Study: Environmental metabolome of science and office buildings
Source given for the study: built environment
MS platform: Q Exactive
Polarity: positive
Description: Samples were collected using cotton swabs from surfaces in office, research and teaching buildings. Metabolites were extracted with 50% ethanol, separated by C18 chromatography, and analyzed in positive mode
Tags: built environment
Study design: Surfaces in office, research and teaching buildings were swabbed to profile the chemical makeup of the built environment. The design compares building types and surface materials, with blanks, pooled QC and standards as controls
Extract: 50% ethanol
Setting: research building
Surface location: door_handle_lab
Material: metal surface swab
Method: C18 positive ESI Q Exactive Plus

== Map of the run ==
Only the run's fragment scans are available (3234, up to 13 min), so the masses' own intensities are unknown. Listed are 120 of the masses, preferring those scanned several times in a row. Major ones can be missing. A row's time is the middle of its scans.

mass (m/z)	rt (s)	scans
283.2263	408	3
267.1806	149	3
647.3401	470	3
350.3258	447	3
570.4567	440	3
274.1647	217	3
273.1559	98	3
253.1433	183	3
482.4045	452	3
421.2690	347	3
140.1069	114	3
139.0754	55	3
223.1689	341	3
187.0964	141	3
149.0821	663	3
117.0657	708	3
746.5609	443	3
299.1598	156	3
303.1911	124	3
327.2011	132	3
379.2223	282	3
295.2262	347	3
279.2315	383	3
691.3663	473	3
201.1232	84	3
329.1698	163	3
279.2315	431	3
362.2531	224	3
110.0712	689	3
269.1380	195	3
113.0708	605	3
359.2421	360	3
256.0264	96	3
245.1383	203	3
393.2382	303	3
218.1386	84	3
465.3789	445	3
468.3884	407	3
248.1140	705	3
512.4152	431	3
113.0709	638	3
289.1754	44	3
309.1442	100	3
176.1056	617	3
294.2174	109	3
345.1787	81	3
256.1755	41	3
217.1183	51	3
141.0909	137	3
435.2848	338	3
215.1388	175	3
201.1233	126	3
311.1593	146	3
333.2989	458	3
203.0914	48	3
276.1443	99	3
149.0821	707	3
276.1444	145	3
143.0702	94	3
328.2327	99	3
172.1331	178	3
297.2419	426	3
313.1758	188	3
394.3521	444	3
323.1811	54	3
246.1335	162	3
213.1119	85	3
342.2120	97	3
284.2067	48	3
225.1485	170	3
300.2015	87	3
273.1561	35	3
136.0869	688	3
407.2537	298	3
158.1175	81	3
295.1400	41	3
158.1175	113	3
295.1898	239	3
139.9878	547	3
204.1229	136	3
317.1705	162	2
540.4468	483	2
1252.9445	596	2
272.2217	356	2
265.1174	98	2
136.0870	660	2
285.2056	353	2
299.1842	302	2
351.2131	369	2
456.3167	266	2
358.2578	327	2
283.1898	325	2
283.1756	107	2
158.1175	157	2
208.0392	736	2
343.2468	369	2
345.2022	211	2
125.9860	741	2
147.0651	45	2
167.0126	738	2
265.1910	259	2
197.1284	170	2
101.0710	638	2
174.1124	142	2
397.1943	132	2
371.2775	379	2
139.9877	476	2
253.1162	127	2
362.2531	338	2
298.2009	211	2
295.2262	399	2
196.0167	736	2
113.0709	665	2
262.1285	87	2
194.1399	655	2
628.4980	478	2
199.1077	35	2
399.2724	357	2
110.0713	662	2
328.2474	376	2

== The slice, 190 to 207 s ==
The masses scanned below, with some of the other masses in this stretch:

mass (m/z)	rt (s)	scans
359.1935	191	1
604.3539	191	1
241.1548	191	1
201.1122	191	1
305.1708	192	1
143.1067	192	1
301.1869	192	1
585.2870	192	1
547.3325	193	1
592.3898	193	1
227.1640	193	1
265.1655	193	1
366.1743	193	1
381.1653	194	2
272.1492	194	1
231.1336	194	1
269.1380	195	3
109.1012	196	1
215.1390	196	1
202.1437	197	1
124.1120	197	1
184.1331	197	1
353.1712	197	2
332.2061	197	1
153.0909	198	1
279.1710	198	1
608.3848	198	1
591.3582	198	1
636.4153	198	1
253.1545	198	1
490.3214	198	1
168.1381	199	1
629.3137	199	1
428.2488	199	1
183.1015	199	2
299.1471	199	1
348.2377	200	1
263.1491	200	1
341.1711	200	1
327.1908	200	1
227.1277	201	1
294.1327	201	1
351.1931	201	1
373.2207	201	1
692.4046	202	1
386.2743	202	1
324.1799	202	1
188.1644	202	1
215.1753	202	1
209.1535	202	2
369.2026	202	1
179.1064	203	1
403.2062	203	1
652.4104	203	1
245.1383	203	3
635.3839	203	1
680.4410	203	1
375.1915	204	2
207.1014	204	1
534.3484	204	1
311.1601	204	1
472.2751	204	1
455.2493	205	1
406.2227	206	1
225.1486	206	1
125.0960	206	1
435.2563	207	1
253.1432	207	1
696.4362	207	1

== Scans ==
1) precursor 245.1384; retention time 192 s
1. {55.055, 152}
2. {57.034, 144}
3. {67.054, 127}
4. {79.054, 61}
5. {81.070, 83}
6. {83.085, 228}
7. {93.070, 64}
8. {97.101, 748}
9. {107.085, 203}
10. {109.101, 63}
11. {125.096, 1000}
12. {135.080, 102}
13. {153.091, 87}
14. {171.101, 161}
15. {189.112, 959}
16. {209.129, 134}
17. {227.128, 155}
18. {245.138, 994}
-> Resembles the [M+H]+ spectrum of Diethyl 2-methyl-3-oxosuccinate (CCOC(=O)C(=O)C(C)C(=O)OCC, m/z 203.0914); the precursor differs by +C3H6. So [M+H]+ of C12H20O5. The link is tentative.
Annotated peaks: 55.055: C4H7+ | 57.034: C3H5O+ | 67.054: C5H7+ | 79.054: C6H7+ | 81.070: C6H9+ | 83.085: C6H11+ | 93.070: C7H9+ | 97.101: C7H13+ | 107.085: C8H11+ | 109.101: C8H13+ | 125.096: C8H13O+ | 135.080: C9H11O+ | 153.091: C9H13O2+ loss of C3H8O3 | 171.101: C9H15O3+ loss of C3H6O2 | 189.112: C9H17O4+ loss of C3H4O | 245.138: C12H21O5+ (precursor)

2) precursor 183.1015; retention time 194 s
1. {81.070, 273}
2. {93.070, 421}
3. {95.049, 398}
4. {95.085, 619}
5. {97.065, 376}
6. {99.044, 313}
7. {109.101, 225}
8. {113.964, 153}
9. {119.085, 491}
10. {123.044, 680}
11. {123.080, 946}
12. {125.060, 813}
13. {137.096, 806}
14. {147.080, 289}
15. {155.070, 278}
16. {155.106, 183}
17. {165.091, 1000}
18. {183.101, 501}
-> The ion is C10H15O3+.
Annotated peaks: 81.070: C6H9+ | 93.070: C7H9+ loss of C3H6O3 | 95.049: C6H7O+ loss of C4H8O2 | 95.085: C7H11+ loss of C3H4O3 | 97.065: C6H9O+ loss of C4H6O2 | 99.044: C5H7O2+ loss of C5H8O | 109.101: C8H13+ loss of C2H2O3 | 119.085: C9H11+ loss of CH2O2 + H2O | 123.044: C7H7O2+ loss of C3H8O | 123.080: C8H11O+ loss of C2H4O2 | 125.060: C7H9O2+ loss of C3H6O | 137.096: C9H13O+ loss of CH2O2 | 147.080: C10H11O+ loss of 2 H2O | 155.070: C8H11O3+ loss of C2H4 | 155.106: C9H15O2+ loss of CO | 165.091: C10H13O2+ loss of H2O | 183.101: C10H15O3+ (precursor)

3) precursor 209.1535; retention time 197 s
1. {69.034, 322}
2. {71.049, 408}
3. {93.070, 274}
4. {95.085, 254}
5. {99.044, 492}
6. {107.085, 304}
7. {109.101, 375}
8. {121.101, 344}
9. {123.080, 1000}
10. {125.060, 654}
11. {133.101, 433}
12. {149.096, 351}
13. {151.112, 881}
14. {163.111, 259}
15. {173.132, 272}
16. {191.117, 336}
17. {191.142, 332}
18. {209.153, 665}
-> The ion is C13H21O2+.
Annotated peaks: 69.034: C4H5O+ | 71.049: C4H7O+ | 93.070: C7H9+ | 95.085: C7H11+ | 99.044: C5H7O2+ | 107.085: C8H11+ | 109.101: C8H13+ | 121.101: C9H13+ loss of C4H8O2 | 123.080: C8H11O+ loss of C5H10O | 125.060: C7H9O2+ loss of C6H12 | 133.101: C10H13+ loss of C3H8O2 | 149.096: C10H13O+ loss of C3H8O | 151.112: C10H15O+ loss of C3H6O | 163.111: C11H15O+ loss of C2H6O | 173.132: C13H17+ loss of 2 H2O | 209.153: C13H21O2+ (precursor)

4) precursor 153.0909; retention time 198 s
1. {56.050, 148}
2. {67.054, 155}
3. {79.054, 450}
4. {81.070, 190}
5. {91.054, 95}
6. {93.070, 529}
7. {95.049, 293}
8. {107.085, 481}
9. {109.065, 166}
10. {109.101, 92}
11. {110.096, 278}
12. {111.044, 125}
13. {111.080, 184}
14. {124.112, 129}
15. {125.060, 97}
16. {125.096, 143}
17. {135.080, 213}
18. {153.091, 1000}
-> The ion is C9H13O2+.
Annotated peaks: 67.054: C5H7+ loss of C4H6O2 | 79.054: C6H7+ loss of C3H6O2 | 81.070: C6H9+ loss of C3H4O2 | 91.054: C7H7+ loss of C2H6O2 | 93.070: C7H9+ loss of C2H4O2 | 95.049: C6H7O+ loss of C3H6O | 107.085: C8H11+ loss of CH2O2 | 109.065: C7H9O+ loss of C2H4O | 109.101: C8H13+ loss of CO2 | 111.044: C6H7O2+ loss of C3H6 | 111.080: C7H11O+ loss of C2H2O | 125.060: C7H9O2+ loss of C2H4 | 125.096: C8H13O+ loss of CO | 135.080: C9H11O+ loss of H2O | 153.091: C9H13O2+ (precursor)

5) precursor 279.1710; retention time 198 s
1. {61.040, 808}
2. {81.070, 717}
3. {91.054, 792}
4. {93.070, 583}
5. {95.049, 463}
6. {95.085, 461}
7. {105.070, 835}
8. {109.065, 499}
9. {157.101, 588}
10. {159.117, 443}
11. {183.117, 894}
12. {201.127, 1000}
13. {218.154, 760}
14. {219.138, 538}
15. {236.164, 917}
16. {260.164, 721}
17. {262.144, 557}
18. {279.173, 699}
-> Candidate ion formulas, none certain: C15H23N2O3+, score 0.74. Top candidate: [M+H]+ of C15H22N2O3. Assuming C15H23N2O3+: fragment formulas: 262.144 C15H20NO3+, 236.164 C14H22NO2+, 219.138 C14H19O2+, 218.154 C14H20NO+, 201.127 C14H17O+, 183.117 C14H15+, 159.117 C12H15+, 157.101 C12H13+, 109.065 C7H9O+, 105.070 C8H9+, 95.085 C7H11+, 95.049 C6H7O+, 93.070 C7H9+, 91.054 C7H7+, 81.070 C6H9+. Neutral losses: NH3 to 262.144, HNCO to 236.164.

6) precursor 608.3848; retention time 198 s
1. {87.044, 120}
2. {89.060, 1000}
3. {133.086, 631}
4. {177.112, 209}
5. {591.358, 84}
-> HO-PEG13-OH, C26H54O14, [M+NH4]+, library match (level 2). SMILES OCCOCCOCCOCCOCCOCCOCCOCCOCCOCCOCCOCCOCCO.
Annotated peaks: 87.044: C4H7O2+ | 89.060: C4H9O2+ from *CCOCCO | 133.086: C6H13O3+ from *CCOCCOCCO | 177.112: C8H17O4+ from *CCOCCOCCOCCO

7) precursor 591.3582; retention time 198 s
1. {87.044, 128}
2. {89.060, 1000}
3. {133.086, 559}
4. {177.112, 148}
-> Appears at about the same time as scan 6, and together they fit one molecule, C26H54O14, as [M+NH4]+ there and [M+H]+ here. Putatively HO-PEG13-OH (C26H54O14, [M+H]+): OCCOCCOCCOCCOCCOCCOCCOCCOCCOCCOCCOCCOCCO.
Annotated peaks: 87.044: C4H7O2+ | 89.060: C4H9O2+ from *CCOCCO | 133.086: C6H13O3+ from *CCOCCOCCO | 177.112: C8H17O4+ from *CCOCCOCCOCCO

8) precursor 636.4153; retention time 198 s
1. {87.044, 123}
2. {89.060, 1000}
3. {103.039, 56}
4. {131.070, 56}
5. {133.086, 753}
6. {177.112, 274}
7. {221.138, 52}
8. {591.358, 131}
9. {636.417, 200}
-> Likely formula C28H58O14 ([M+NH4]+, ion C28H62NO14+). Class: Organooxygen compounds.
Ranked candidates for C28H58O14 [M+NH4]+: CCOCCOCCOCCOCCOCCOCCOCCOCCOCCOCCOCCOCCOCCO (0.19) | OCCOCCOCCOCCOCCOCCOCCCCOCCOCCOCCOCCOCCOCCO (in silico) (0.13) | something else (0.68)
Annotated peaks: 87.044: C4H7O2+ | 89.060: C4H9O2+ | 103.039: C4H7O3+ | 131.070: C6H11O3+ | 133.086: C6H13O3+ | 177.112: C8H17O4+ | 221.138: C10H21O5+ | 591.358: C26H55O14+ loss of C2H7N | 636.417: C28H62NO14+ (precursor)

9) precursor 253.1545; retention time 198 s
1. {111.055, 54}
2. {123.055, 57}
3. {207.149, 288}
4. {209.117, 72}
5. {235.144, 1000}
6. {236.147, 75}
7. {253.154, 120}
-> The ion is C13H21N2O3+.
Annotated peaks: 111.055: C5H7N2O+ | 123.055: C6H7N2O+ | 207.149: C12H19N2O+ loss of CH2O2 | 209.117: C12H17O3+ loss of CH4N2 | 235.144: C13H19N2O2+ loss of H2O | 253.154: C13H21N2O3+ (precursor)

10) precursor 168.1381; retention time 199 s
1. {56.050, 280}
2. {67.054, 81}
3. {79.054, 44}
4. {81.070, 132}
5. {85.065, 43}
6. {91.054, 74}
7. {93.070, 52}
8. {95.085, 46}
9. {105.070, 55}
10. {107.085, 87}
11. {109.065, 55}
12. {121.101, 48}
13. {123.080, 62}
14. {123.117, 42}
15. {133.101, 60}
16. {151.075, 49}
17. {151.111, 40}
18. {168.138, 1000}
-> The ion is C10H18NO+.
Annotated peaks: 56.050: C3H6N+ | 67.054: C5H7+ | 79.054: C6H7+ loss of C4H11NO | 81.070: C6H9+ loss of C4H9NO | 85.065: C5H9O+ loss of C5H9N | 91.054: C7H7+ | 93.070: C7H9+ loss of C3H9NO | 95.085: C7H11+ loss of C3H7NO | 105.070: C8H9+ | 107.085: C8H11+ loss of C2H7NO | 109.065: C7H9O+ loss of C3H9N | 121.101: C9H13+ loss of CH5NO | 123.080: C8H11O+ loss of C2H7N | 123.117: C9H15+ loss of CH3NO | 133.101: C10H13+ loss of H2O + NH3 | 151.111: C10H15O+ loss of NH3 | 168.138: C10H18NO+ (precursor)

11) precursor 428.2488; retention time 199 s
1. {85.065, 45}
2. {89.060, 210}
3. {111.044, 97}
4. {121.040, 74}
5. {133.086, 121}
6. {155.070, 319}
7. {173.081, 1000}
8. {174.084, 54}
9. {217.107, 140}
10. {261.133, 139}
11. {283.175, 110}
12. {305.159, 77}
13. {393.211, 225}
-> Likely formula C18H34O10 ([M+NH4]+, ion C18H38NO10+).
Ranked candidates for C18H34O10 [M+NH4]+: O=C(O)CCCCC(=O)OCCOCCOCCOCCOCCOCCO (0.47) | bis[2-[2-(2-hydroxyethoxy)ethoxy]ethyl] hexanedioate, O=C(CCCCC(=O)OCCOCCOCCO)OCCOCCOCCO (0.03) | something else (0.50)
Annotated peaks: 85.065: C5H9O+ | 89.060: C4H9O2+ | 111.044: C6H7O2+ | 133.086: C6H13O3+ | 155.070: C8H11O3+ | 173.081: C8H13O4+ | 217.107: C10H17O5+ | 283.175: C12H27O7+ | 393.211: C18H33O9+ loss of H2O + NH3

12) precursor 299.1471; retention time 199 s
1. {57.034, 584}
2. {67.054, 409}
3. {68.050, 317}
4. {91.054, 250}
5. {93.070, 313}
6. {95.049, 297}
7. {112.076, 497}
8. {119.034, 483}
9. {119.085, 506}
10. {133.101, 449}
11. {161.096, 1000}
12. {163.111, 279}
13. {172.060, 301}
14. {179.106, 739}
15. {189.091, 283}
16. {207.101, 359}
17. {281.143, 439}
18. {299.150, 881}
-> By mass alone: 163.111 C11H15O+, 133.101 C10H13+, 119.085 C9H11+, 119.034 C4H7O4+, 112.076 C6H10NO+, 95.049 C6H7O+, 93.070 C7H9+, 91.054 C7H7+, 68.050 C4H6N+, 67.054 C5H7+, 57.034 C3H5O+.

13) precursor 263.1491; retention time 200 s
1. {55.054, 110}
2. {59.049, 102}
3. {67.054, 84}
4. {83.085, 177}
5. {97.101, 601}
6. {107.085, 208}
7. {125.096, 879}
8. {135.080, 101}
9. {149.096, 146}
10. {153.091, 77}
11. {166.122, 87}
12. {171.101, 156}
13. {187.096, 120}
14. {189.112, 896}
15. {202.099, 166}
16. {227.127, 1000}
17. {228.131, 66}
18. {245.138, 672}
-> C12H22O6, [M+H]+: MG 9:1;O2 or an isomer (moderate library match). Class: monoacylglycerol.
Annotated peaks: 55.054: C4H7+ | 67.054: C5H7+ | 83.085: C6H11+ | 97.101: C7H13+ | 107.085: C8H11+ | 125.096: C8H13O+ | 135.080: C9H11O+ | 153.091: C9H13O2+ | 171.101: C9H15O3+ loss of C3H8O3 | 189.112: C9H17O4+ loss of C3H6O2 | 227.127: C12H19O4+ loss of 2 H2O | 245.138: C12H21O5+ loss of H2O

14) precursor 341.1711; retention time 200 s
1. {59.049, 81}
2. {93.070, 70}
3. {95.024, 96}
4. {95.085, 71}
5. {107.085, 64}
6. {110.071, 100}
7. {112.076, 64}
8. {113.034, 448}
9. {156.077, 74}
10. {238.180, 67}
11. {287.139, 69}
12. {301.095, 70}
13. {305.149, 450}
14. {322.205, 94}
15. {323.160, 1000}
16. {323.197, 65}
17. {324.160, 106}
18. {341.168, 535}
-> Candidate ion formulas, none certain: C16H25N2O6+, score 0.78. Top candidate: [M+H]+ of C16H24N2O6. Assuming C16H25N2O6+: assigned ions: 323.160 C16H23N2O5+, 305.149 C16H21N2O4+, 287.139 C16H19N2O3+, 238.180 C14H24NO2+, 113.034 C4H5N2O2+, 112.076 C6H10NO+, 107.085 C8H11+, 95.085 C7H11+, 95.024 C4H3N2O+, 93.070 C7H9+, 59.049 C3H7O+. Neutral losses: H2O to 323.160.

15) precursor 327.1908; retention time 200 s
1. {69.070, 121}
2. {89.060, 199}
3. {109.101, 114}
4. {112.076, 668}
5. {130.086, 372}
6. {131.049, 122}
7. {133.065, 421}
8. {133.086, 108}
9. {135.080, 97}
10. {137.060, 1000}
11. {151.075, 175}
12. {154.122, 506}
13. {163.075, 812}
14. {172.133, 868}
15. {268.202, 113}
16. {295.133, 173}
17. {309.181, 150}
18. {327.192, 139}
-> Tentative composition C16H27N2O5+.
Annotated peaks: 69.070: C5H9+ | 89.060: C4H9O2+ | 109.101: C8H13+ | 112.076: C6H10NO+ | 130.086: C6H12NO2+ | 131.049: C9H7O+ | 133.065: C9H9O+ | 133.086: C6H13O3+ | 135.080: C9H11O+ | 137.060: C8H9O2+ | 151.075: C9H11O2+ | 154.122: C9H16NO+ | 163.075: C10H11O2+ | 172.133: C9H18NO2+ | 309.181: C16H25N2O4+ loss of H2O | 327.192: C16H27N2O5+ (precursor)

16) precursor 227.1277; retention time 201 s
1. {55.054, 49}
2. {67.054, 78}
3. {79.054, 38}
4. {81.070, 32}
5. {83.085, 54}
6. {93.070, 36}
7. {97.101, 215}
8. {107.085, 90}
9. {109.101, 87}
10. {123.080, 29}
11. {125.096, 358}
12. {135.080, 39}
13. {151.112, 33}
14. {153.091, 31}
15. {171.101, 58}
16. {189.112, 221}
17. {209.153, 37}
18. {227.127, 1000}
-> Comes out with scan 13, and together they fit one molecule, C12H22O6, as [M+H]+ there and [M+H-2H2O]+ here. So this ion is probably C12H19O4+.
Annotated peaks: 55.054: C4H7+ | 67.054: C5H7+ | 79.054: C6H7+ | 81.070: C6H9+ | 83.085: C6H11+ | 93.070: C7H9+ | 97.101: C7H13+ | 107.085: C8H11+ | 109.101: C8H13+ | 123.080: C8H11O+ | 125.096: C8H13O+ | 135.080: C9H11O+ loss of C3H8O3 | 151.112: C10H15O+ loss of C2H4O3 | 153.091: C9H13O2+ loss of C3H6O2 | 171.101: C9H15O3+ loss of C3H4O | 189.112: C9H17O4+ loss of C3H2 | 227.127: C12H19O4+ (precursor)

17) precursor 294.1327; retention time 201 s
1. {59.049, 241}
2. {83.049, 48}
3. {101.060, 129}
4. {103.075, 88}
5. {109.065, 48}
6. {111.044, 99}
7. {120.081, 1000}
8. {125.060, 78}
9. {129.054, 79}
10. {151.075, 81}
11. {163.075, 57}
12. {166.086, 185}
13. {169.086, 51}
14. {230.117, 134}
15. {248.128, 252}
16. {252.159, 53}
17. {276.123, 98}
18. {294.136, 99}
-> Likely formula C15H19NO5 ([M+H]+, ion C15H20NO5+).
Ranked candidates for C15H19NO5 [M+H]+: 6-[(1-carboxy-2-phenylethyl)amino]-6-oxohexanoic acid, O=C(O)CCCCC(=O)NC(Cc1ccccc1)C(=O)O (in silico) (0.22) | something else (0.78)
Annotated peaks: 59.049: C3H7O+ | 83.049: C5H7O+ | 101.060: C5H9O2+ | 103.075: C5H11O2+ | 109.065: C7H9O+ | 111.044: C6H7O2+ | 120.081: C8H10N+ | 125.060: C7H9O2+ | 129.054: C6H9O3+ | 151.075: C9H11O2+ | 163.075: C10H11O2+ | 166.086: C9H12NO2+ | 169.086: C9H13O3+ | 230.117: C14H16NO2+ loss of CH2O2 + H2O | 248.128: C14H18NO3+ loss of CH2O2 | 276.123: C15H18NO4+ loss of H2O | 294.136: C15H20NO5+ (precursor)

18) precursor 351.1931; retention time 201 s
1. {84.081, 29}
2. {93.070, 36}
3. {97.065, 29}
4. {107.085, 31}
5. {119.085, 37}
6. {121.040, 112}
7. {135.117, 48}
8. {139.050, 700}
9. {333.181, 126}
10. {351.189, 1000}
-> By mass alone: 139.050 C6H7N2O2+, 135.117 C10H15+, 119.085 C9H11+, 93.070 C7H9+.

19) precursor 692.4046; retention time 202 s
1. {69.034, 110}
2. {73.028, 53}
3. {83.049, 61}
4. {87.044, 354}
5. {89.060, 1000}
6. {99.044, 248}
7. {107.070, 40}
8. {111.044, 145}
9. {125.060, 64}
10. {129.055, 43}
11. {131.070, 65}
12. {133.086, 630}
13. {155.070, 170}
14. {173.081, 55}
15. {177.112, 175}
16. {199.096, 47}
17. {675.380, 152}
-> Likely formula C30H58O16 ([M+NH4]+, ion C30H62NO16+).
Annotated peaks: 69.034: C4H5O+ | 73.028: C3H5O2+ | 83.049: C5H7O+ | 87.044: C4H7O2+ | 89.060: C4H9O2+ | 99.044: C5H7O2+ | 107.070: C4H11O3+ | 111.044: C6H7O2+ | 125.060: C7H9O2+ | 129.055: C6H9O3+ | 131.070: C6H11O3+ | 133.086: C6H13O3+ | 155.070: C8H11O3+ | 173.081: C8H13O4+ | 177.112: C8H17O4+ | 199.096: C10H15O4+ | 675.380: C30H59O16+ loss of NH3

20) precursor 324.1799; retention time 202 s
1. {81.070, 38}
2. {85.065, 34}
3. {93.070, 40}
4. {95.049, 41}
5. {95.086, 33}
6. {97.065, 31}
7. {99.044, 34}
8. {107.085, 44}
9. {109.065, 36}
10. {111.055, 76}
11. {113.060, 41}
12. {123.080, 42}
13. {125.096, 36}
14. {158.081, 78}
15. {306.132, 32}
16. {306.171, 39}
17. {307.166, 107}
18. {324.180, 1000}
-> Tentative composition C17H26NO5+.
Annotated peaks: 81.070: C6H9+ | 85.065: C5H9O+ | 93.070: C7H9+ | 95.049: C6H7O+ | 95.086: C7H11+ | 97.065: C6H9O+ | 99.044: C5H7O2+ | 107.085: C8H11+ | 109.065: C7H9O+ | 113.060: C6H9O2+ | 123.080: C8H11O+ | 125.096: C8H13O+ | 158.081: C7H12NO3+ | 306.171: C17H24NO4+ loss of H2O | 324.180: C17H26NO5+ (precursor)

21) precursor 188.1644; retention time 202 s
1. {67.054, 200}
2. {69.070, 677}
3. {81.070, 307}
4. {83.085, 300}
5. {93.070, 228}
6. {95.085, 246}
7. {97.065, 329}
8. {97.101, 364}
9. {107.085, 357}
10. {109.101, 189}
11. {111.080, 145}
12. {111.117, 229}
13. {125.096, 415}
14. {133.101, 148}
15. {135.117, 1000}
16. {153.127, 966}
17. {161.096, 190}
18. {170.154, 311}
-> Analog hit: 10-Hydroxydecanoic acid | O=C(O)CCCCCCCCCO | [M+H]+ | delta -0.9840 | +HN -O. Likely C10H21NO2, observed as [M+H]+. Most simply O replaced by NH (such as acid to amide), position undetermined. Treat the relationship as a lead only.
Annotated peaks: 67.054: C5H7+ | 69.070: C5H9+ | 81.070: C6H9+ | 83.085: C6H11+ | 93.070: C7H9+ | 95.085: C7H11+ | 97.065: C6H9O+ | 107.085: C8H11+ | 109.101: C8H13+ | 111.080: C7H11O+ | 111.117: C8H15+ loss of C2H7NO2 | 135.117: C10H15+ loss of 2 H2O + NH3 | 153.127: C10H17O+ loss of H2O + NH3

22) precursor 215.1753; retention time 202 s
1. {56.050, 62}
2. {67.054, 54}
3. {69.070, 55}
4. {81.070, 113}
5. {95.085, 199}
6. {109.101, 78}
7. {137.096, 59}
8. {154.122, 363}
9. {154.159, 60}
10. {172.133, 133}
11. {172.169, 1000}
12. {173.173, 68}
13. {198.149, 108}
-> Tentative composition C11H23N2O2+.
Annotated peaks: 56.050: C3H6N+ | 67.054: C5H7+ | 69.070: C5H9+ | 81.070: C6H9+ | 95.085: C7H11+ | 109.101: C8H13+ | 137.096: C9H13O+ | 154.122: C9H16NO+ loss of C2H7NO | 154.159: C10H20N+ loss of CH3NO2 | 172.133: C9H18NO2+ loss of C2H5N | 172.169: C10H22NO+ loss of HNCO | 198.149: C11H20NO2+ loss of NH3

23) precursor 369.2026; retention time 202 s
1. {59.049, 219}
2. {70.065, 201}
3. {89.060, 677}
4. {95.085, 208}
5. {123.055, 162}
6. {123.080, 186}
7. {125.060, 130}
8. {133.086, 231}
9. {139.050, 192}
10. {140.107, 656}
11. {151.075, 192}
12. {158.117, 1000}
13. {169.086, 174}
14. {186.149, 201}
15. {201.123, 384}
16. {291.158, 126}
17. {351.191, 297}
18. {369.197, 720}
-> Candidate ion formulas, none certain: C18H29N2O6+, score 0.70. Top candidate: [M+H]+ of C18H28N2O6. Assuming C18H29N2O6+: peaks explained: 351.191 C18H27N2O5+, 291.158 C17H23O4+, 201.123 C9H17N2O3+, 186.149 C10H20NO2+, 169.086 C9H13O3+, 158.117 C8H16NO2+, 151.075 C9H11O2+, 140.107 C8H14NO+, 139.050 C6H7N2O2+, 133.086 C6H13O3+, 125.060 C7H9O2+, 123.080 C8H11O+, 123.055 C6H7N2O+, 95.085 C7H11+, 89.060 C4H9O2+, 70.065 C4H8N+, 59.049 C3H7O+.

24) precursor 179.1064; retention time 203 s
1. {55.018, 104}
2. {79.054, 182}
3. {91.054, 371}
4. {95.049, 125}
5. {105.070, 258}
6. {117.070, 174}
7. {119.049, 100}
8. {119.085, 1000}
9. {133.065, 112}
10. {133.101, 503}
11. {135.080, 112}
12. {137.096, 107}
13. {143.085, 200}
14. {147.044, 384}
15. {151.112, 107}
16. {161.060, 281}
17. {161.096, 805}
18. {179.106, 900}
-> The ion is C11H15O2+.
Annotated peaks: 55.018: C3H3O+ | 79.054: C6H7+ | 91.054: C7H7+ loss of C4H8O2 | 95.049: C6H7O+ loss of C5H8O | 105.070: C8H9+ loss of C3H6O2 | 117.070: C9H9+ loss of C2H6O2 | 119.049: C8H7O+ loss of C3H8O | 119.085: C9H11+ loss of C2H4O2 | 133.065: C9H9O+ loss of C2H6O | 133.101: C10H13+ loss of CH2O2 | 135.080: C9H11O+ loss of C2H4O | 137.096: C9H13O+ loss of C2H2O | 143.085: C11H11+ loss of 2 H2O | 151.112: C10H15O+ loss of CO | 161.096: C11H13O+ loss of H2O | 179.106: C11H15O2+ (precursor)

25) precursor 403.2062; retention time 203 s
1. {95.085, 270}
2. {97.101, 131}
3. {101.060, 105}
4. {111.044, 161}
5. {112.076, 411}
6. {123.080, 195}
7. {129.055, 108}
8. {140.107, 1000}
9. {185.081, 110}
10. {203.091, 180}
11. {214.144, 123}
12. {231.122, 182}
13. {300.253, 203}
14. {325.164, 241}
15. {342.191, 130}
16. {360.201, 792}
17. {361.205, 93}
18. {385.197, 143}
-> Candidate ion formulas, none certain: C18H31N2O8+, score 0.65. Top candidate: [M+H]+ of C18H30N2O8. Assuming C18H31N2O8+: assigned product ions: 385.197 C18H29N2O7+, 360.201 C17H30NO7+, 342.191 C17H28NO6+, 325.164 C17H25O6+, 231.122 C11H19O5+, 214.144 C11H20NO3+, 203.091 C9H15O5+, 185.081 C9H13O4+, 140.107 C8H14NO+, 129.055 C6H9O3+, 123.080 C8H11O+, 112.076 C6H10NO+, 111.044 C6H7O2+, 101.060 C5H9O2+, 97.101 C7H13+, 95.085 C7H11+. Neutral losses: HNCO to 360.201.

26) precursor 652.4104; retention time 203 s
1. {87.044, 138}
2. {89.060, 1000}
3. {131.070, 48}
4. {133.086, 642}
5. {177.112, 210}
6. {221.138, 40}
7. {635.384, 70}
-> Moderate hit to HO-PEG14-OH, OCCOCCOCCOCCOCCOCCOCCOCCOCCOCCOCCOCCOCCOCCO; C28H58O15 as [M+NH4]+. The formula is firmer than the structure.
Annotated peaks: 87.044: C4H7O2+ | 89.060: C4H9O2+ | 131.070: C6H11O3+ | 133.086: C6H13O3+ | 177.112: C8H17O4+ | 221.138: C10H21O5+

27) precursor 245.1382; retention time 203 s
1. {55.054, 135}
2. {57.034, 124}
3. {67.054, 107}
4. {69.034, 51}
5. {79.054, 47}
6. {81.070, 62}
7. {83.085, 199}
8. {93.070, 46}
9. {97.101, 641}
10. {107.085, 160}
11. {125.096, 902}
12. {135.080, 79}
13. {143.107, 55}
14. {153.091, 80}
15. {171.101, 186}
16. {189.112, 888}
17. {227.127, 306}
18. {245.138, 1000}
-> Elutes with scan 13, and the two masses fit one molecule, C12H22O6, as [M+H]+ there and [M+H-H2O]+ here. That would make the ion C12H21O5+.
Annotated peaks: 55.054: C4H7+ | 57.034: C3H5O+ | 67.054: C5H7+ | 69.034: C4H5O+ | 79.054: C6H7+ | 81.070: C6H9+ | 83.085: C6H11+ | 93.070: C7H9+ | 97.101: C7H13+ | 107.085: C8H11+ | 125.096: C8H13O+ | 135.080: C9H11O+ | 143.107: C8H15O2+ | 153.091: C9H13O2+ loss of C3H8O3 | 171.101: C9H15O3+ loss of C3H6O2 | 189.112: C9H17O4+ loss of C3H4O | 227.127: C12H19O4+ loss of H2O | 245.138: C12H21O5+ (precursor)

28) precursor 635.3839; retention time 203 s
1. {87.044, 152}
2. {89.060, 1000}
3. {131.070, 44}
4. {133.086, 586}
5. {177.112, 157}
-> Elutes with scan 26, and together they fit one molecule, C28H58O15, as [M+NH4]+ there and [M+H]+ here. Likely HO-PEG14-OH, OCCOCCOCCOCCOCCOCCOCCOCCOCCOCCOCCOCCOCCOCCO (C28H58O15, [M+H]+). Class: Organooxygen compounds.
Ranked candidates for C28H58O15 [M+H]+: HO-PEG14-OH, OCCOCCOCCOCCOCCOCCOCCOCCOCCOCCOCCOCCOCCOCCO (0.83) | something else (0.17)
Annotated peaks: 87.044: C4H7O2+ | 89.060: C4H9O2+ from *CCOCCO | 131.070: C6H11O3+ | 133.086: C6H13O3+ from *CCOCCOCCO | 177.112: C8H17O4+ from *CCOCCOCCOCCO

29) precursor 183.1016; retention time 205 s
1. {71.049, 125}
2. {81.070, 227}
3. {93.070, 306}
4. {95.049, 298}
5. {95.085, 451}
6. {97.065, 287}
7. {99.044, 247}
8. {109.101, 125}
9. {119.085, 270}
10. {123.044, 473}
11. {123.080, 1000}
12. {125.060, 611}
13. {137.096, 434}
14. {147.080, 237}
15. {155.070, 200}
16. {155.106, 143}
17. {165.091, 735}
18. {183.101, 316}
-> The ion is C10H15O3+.
Annotated peaks: 71.049: C4H7O+ | 81.070: C6H9+ | 93.070: C7H9+ loss of C3H6O3 | 95.049: C6H7O+ loss of C4H8O2 | 95.085: C7H11+ loss of C3H4O3 | 97.065: C6H9O+ loss of C4H6O2 | 99.044: C5H7O2+ loss of C5H8O | 109.101: C8H13+ loss of C2H2O3 | 119.085: C9H11+ loss of CH2O2 + H2O | 123.044: C7H7O2+ loss of C3H8O | 123.080: C8H11O+ loss of C2H4O2 | 125.060: C7H9O2+ loss of C3H6O | 137.096: C9H13O+ loss of CH2O2 | 147.080: C10H11O+ loss of 2 H2O | 155.070: C8H11O3+ loss of C2H4 | 155.106: C9H15O2+ loss of CO | 165.091: C10H13O2+ loss of H2O | 183.101: C10H15O3+ (precursor)

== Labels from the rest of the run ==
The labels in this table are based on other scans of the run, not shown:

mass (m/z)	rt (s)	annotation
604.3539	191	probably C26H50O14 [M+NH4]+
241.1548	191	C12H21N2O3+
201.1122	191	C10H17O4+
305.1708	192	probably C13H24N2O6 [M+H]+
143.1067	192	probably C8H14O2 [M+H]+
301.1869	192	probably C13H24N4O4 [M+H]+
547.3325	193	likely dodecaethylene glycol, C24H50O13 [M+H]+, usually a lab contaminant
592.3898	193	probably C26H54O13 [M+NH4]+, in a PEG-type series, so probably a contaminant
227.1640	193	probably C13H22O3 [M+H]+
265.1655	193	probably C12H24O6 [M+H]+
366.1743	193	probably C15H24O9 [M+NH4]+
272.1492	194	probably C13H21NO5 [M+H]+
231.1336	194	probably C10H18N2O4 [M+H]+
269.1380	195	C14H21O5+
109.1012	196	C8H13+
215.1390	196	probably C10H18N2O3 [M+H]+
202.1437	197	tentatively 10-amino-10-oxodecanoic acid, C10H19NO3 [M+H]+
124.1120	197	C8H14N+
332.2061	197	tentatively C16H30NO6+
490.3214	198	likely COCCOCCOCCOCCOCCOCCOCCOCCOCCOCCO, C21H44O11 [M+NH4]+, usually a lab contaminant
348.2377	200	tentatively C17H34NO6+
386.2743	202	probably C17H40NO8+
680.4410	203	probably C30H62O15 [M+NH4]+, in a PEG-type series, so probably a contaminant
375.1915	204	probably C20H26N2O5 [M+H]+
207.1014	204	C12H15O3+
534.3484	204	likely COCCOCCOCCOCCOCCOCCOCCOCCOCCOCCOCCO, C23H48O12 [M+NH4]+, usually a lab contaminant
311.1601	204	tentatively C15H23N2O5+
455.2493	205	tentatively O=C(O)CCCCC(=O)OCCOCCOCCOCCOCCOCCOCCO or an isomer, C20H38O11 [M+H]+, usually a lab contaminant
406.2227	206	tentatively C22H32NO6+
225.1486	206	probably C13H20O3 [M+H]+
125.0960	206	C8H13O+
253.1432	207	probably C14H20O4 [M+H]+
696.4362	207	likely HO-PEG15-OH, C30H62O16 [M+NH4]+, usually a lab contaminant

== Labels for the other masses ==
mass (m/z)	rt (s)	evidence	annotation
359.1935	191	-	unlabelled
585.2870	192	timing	probably [M+K]+ of the molecule that gives 547.3325 (likely dodecaethylene glycol), usually a lab contaminant
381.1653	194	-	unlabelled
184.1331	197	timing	probably [M+H-H2O]+ of the molecule that gives 202.1437 (tentatively 10-amino-10-oxodecanoic acid)
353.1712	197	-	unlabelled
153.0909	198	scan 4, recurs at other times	C9H13O2+ (perhaps background, or a peak's tail)
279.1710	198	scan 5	unlabelled
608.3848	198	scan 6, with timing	probably [M+NH4]+ of the molecule that gives 591.3582 (putatively HO-PEG13-OH), usually a lab contaminant
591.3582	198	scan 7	putatively HO-PEG13-OH, C26H54O14 [M+H]+, usually a lab contaminant
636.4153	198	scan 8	probably C28H58O14 [M+NH4]+, in a PEG-type series, so probably a contaminant
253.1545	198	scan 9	C13H21N2O3+
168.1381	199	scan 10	C10H18NO+
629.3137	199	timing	probably [M+K]+ of the molecule that gives 591.3582 (putatively HO-PEG13-OH), usually a lab contaminant
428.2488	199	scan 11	probably C18H34O10 [M+NH4]+
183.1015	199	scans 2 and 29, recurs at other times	C10H15O3+ (perhaps background, or a peak's tail)
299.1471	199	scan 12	unlabelled
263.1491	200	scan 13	tentatively MG 9:1;O2 or an isomer, C12H22O6 [M+H]+
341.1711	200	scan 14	unlabelled
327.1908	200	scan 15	tentatively C16H27N2O5+
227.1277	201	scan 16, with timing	probably [M+H-2H2O]+ of the molecule that gives 263.1491 (tentatively MG 9:1;O2 or an isomer)
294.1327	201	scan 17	probably C15H19NO5 [M+H]+
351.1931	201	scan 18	unlabelled
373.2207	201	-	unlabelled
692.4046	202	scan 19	probably C30H58O16 [M+NH4]+
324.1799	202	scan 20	tentatively C17H26NO5+
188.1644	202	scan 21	probably C10H21NO2 [M+H]+
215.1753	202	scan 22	tentatively C11H23N2O2+
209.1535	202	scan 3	C13H21O2+
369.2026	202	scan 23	unlabelled
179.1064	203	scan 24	C11H15O2+
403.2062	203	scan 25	unlabelled
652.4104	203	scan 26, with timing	probably [M+NH4]+ of the molecule that gives 635.3839 (likely HO-PEG14-OH), usually a lab contaminant
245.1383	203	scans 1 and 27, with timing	probably [M+H-H2O]+ of the molecule that gives 263.1491 (tentatively MG 9:1;O2 or an isomer)
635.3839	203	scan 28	likely HO-PEG14-OH, C28H58O15 [M+H]+, usually a lab contaminant
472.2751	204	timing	probably [M+NH4]+ of the molecule that gives 455.2493 (tentatively O=C(O)CCCCC(=O)OCCOCCOCCOCCOCCOCCOCCO or an isomer), usually a lab contaminant
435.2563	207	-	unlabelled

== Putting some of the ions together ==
- At 193 s, 2 masses probably come from one molecule, likely dodecaethylene glycol (C24H50O13), usually a lab contaminant: 547.3325 [M+H]+ and 585.2870 [M+K]+.
- At 197 s, 2 masses probably come from one molecule, tentatively 10-amino-10-oxodecanoic acid (C10H19NO3): 202.1437 [M+H]+ and 184.1331 [M+H-H2O]+.
- At 198 s, 3 masses probably come from one molecule, putatively HO-PEG13-OH (C26H54O14), usually a lab contaminant: 591.3582 [M+H]+, 608.3848 [M+NH4]+ and 629.3137 [M+K]+.
- At 200 s, 3 masses probably come from one molecule, tentatively MG 9:1;O2 or an isomer (C12H22O6): 263.1491 [M+H]+, 245.1383 [M+H-H2O]+ and 227.1277 [M+H-2H2O]+.
- At 203 s, 2 masses probably come from one molecule, likely HO-PEG14-OH (C28H58O15), usually a lab contaminant: 635.3839 [M+H]+ and 652.4104 [M+NH4]+.
- At 205 s, 2 masses probably come from one molecule, tentatively O=C(O)CCCCC(=O)OCCOCCOCCOCCOCCOCCOCCO or an isomer (C20H38O11), usually a lab contaminant: 455.2493 [M+H]+ and 472.2751 [M+NH4]+.